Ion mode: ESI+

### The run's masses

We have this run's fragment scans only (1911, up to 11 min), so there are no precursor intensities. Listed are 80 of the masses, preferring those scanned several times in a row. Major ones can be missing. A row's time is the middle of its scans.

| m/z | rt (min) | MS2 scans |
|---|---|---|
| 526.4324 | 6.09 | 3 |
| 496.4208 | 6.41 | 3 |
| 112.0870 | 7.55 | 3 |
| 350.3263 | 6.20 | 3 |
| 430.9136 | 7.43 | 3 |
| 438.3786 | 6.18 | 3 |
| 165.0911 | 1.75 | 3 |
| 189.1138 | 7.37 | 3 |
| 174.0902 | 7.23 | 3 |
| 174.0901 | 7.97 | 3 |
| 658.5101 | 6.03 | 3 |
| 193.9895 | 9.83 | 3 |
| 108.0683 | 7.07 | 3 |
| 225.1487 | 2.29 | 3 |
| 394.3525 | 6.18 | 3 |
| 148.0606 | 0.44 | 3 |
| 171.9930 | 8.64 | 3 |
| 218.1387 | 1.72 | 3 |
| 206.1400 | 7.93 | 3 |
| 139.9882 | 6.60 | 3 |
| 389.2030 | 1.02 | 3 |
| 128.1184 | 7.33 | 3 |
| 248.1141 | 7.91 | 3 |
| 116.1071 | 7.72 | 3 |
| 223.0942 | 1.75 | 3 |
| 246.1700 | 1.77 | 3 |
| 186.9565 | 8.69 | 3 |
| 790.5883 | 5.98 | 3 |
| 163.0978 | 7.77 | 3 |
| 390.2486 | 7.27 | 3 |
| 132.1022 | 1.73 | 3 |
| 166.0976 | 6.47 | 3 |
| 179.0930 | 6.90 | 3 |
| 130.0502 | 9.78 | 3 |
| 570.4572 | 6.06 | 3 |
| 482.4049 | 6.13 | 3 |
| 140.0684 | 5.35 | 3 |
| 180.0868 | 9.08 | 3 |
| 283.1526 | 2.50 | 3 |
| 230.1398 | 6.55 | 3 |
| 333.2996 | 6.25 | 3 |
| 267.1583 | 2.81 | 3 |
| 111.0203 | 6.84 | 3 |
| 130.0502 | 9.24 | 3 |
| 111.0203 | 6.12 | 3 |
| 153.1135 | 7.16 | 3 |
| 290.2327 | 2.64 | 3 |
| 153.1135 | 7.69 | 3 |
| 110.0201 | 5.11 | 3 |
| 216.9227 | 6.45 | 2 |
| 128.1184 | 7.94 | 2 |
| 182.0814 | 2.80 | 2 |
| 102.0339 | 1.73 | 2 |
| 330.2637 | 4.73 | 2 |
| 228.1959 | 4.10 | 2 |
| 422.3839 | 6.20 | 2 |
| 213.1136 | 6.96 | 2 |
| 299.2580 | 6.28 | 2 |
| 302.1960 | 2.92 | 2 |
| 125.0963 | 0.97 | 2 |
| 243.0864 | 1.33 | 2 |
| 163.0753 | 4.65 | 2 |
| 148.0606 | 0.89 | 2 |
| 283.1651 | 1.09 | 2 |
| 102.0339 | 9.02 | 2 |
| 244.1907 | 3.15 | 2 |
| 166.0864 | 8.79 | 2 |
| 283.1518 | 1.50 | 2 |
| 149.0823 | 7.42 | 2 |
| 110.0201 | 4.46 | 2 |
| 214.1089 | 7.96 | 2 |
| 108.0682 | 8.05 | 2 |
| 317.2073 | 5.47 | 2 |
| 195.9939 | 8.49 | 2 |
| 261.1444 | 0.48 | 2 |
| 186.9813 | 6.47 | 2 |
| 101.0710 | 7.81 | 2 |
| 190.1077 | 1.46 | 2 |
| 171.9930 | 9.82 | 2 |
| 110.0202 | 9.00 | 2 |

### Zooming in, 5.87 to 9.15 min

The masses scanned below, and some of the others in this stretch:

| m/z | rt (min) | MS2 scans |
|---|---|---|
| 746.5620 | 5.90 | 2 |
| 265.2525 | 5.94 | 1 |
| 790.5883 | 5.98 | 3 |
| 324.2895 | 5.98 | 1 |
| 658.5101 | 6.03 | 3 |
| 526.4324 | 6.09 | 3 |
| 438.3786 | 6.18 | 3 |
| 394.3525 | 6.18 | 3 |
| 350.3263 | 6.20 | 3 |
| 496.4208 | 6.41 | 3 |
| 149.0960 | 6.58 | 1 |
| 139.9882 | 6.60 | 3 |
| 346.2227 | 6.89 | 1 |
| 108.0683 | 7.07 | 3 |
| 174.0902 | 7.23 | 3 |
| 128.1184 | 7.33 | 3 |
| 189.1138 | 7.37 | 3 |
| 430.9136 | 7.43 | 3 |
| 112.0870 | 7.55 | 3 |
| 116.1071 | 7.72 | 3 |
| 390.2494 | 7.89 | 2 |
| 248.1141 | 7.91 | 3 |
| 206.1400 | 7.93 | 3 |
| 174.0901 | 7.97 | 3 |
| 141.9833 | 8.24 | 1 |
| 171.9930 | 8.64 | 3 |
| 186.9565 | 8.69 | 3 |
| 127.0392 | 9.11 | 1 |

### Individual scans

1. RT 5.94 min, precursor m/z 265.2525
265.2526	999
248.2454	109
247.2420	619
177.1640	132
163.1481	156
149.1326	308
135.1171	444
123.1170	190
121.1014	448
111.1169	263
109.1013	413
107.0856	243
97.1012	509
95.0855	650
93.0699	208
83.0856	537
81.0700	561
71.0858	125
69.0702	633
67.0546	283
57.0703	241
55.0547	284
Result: The ion is C18H33O+. Likely class: Fatty Acyls.
Fragment ions: 55.0547 C4H7+ | 57.0703 C4H9+ | 67.0546 C5H7+ | 69.0702 C5H9+ | 71.0858 C5H11+ | 81.0700 C6H9+ | 83.0856 C6H11+ | 93.0699 C7H9+ | 95.0855 C7H11+ | 97.1012 C7H13+ | 107.0856 C8H11+ | 109.1013 C8H13+ | 111.1169 C8H15+ | 121.1014 C9H13+ | 123.1170 C9H15+ | 135.1171 C10H15+ | 149.1326 C11H17+ | 163.1481 C12H19+ | 177.1640 C13H21+ loss of C5H12O | 247.2420 C18H31+ loss of H2O | 265.2526 C18H33O+ (precursor)

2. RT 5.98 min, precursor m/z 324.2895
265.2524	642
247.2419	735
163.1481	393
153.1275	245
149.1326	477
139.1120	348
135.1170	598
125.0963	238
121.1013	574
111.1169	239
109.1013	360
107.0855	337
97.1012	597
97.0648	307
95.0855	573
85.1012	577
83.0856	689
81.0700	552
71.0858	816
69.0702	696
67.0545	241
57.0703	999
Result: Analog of FA 18:1 amide; mass difference +42.0106, +C2H2O. So [M+H]+ of C20H37NO2. Probably an acetyl group added; the site is not known. The scaffold is a hypothesis.
Fragment ions: 57.0703 C4H9+ | 67.0545 C5H7+ | 69.0702 C5H9+ | 71.0858 C5H11+ | 81.0700 C6H9+ | 83.0856 C6H11+ | 85.1012 C6H13+ | 95.0855 C7H11+ | 97.0648 C6H9O+ | 97.1012 C7H13+ | 107.0855 C8H11+ | 109.1013 C8H13+ | 111.1169 C8H15+ | 121.1013 C9H13+ | 125.0963 C8H13O+ | 135.1170 C10H15+ | 139.1120 C9H15O+ | 149.1326 C11H17+ | 153.1275 C10H17O+ | 163.1481 C12H19+ | 247.2419 C18H31+ loss of C2H7NO2 | 265.2524 C18H33O+ loss of C2H5NO

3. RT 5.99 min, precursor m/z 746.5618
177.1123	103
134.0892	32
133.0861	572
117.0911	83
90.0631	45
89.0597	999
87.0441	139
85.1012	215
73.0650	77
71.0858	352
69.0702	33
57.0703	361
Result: C37H80NO13+; most likely C37H76O13 as [M+NH4]+. No structure assigned. Likely class: Organooxygen compounds.
Fragment ions: 57.0703 C4H9+ | 71.0858 C5H11+ | 73.0650 C4H9O+ | 85.1012 C6H13+ | 87.0441 C4H7O2+ | 89.0597 C4H9O2+ | 117.0911 C6H13O2+ | 133.0861 C6H13O3+ | 177.1123 C8H17O4+

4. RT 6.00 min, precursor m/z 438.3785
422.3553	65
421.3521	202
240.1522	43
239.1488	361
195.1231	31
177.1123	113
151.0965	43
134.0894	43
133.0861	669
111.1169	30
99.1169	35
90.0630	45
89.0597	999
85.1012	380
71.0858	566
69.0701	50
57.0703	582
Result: C23H52NO6+; most likely C23H48O6 as [M+NH4]+. No structure assigned. Likely class: Organooxygen compounds.
Fragment ions: 57.0703 C4H9+ | 69.0701 C5H9+ | 71.0858 C5H11+ | 85.1012 C6H13+ | 151.0965 C6H15O4+ | 239.1488 C10H23O6+ | 421.3521 C23H49O6+ loss of NH3

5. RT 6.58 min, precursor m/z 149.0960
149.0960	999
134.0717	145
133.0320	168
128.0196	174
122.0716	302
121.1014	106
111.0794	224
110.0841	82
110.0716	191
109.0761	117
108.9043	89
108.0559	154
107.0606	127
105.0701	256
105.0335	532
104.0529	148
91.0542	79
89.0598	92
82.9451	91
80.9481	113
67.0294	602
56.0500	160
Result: Tentative composition C10H13O+.

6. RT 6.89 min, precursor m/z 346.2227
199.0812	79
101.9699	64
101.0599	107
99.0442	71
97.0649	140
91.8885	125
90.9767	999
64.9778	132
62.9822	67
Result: By mass alone: 101.0599 C5H9O2+, 99.0442 C5H7O2+, 97.0649 C6H9O+. No confident formula. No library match.

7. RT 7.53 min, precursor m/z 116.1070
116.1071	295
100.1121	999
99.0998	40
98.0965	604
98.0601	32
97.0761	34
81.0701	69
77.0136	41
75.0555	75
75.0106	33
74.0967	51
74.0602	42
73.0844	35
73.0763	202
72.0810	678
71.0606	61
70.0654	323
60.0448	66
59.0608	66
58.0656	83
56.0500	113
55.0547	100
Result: The ion is C6H14NO+.
Fragment ions: 55.0547 C4H7+ loss of C2H7NO | 56.0500 C3H6N+ loss of C3H8O | 58.0656 C3H8N+ loss of C3H6O | 60.0448 C2H6NO+ loss of C4H8 | 70.0654 C4H8N+ loss of C2H6O | 72.0810 C4H10N+ loss of C2H4O | 74.0602 C3H8NO+ loss of C3H6 | 74.0967 C4H12N+ loss of C2H2O | 81.0701 C6H9+ loss of H2O + NH3 | 98.0965 C6H12N+ loss of H2O | 116.1071 C6H14NO+ (precursor)

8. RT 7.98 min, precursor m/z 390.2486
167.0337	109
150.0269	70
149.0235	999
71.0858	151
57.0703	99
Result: By mass alone: 71.0858 C5H11+, 57.0703 C4H9+. No confident formula. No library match.

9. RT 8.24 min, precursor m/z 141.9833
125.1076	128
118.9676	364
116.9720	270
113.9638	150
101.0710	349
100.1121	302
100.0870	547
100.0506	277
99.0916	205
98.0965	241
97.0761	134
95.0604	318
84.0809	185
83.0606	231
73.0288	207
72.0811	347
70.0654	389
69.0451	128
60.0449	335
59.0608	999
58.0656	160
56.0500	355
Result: No confident formula. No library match.

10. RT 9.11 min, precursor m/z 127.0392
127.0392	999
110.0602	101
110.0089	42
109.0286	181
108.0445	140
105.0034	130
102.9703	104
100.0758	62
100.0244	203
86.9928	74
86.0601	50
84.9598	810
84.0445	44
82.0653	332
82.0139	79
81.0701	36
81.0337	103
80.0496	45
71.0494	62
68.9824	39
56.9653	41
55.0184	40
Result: The ion is C6H7O3+. Another ion of the same compound would help confirm this. Some main peaks are unassigned, so the spectrum may be mixed.

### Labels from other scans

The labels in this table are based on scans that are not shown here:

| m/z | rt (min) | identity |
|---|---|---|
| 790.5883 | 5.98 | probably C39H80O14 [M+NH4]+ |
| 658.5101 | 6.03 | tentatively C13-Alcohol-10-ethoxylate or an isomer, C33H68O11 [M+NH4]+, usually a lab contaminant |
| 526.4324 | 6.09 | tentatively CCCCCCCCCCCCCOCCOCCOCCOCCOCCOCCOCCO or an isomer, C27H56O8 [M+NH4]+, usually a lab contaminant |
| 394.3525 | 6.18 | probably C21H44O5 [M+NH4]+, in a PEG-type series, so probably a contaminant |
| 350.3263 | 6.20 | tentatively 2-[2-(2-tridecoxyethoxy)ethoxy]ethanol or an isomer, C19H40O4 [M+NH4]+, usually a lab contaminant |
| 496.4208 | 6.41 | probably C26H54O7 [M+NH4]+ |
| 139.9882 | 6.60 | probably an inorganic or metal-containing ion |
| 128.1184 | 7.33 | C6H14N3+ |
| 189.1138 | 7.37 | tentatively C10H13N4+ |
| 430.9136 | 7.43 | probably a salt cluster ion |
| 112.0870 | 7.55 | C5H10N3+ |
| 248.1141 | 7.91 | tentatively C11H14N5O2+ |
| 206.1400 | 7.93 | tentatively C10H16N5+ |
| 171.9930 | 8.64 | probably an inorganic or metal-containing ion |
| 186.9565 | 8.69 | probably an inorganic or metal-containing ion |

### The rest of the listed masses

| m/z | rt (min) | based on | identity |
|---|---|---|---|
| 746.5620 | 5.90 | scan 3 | probably C37H76O13 [M+NH4]+ |
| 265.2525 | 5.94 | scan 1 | C18H33O+ |
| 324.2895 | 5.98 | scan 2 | probably C20H37NO2 [M+H]+ |
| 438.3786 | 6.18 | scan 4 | probably C23H48O6 [M+NH4]+, in a PEG-type series, so probably a contaminant |
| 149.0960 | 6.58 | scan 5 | tentatively C10H13O+ |
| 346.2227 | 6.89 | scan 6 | no label |
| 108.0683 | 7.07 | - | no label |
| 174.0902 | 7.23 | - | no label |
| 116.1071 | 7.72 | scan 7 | C6H14NO+ |
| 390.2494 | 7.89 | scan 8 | no label |
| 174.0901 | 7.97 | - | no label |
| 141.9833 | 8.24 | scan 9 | no label |
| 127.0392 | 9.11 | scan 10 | probably C6H7O3+ (the spectrum may be mixed) |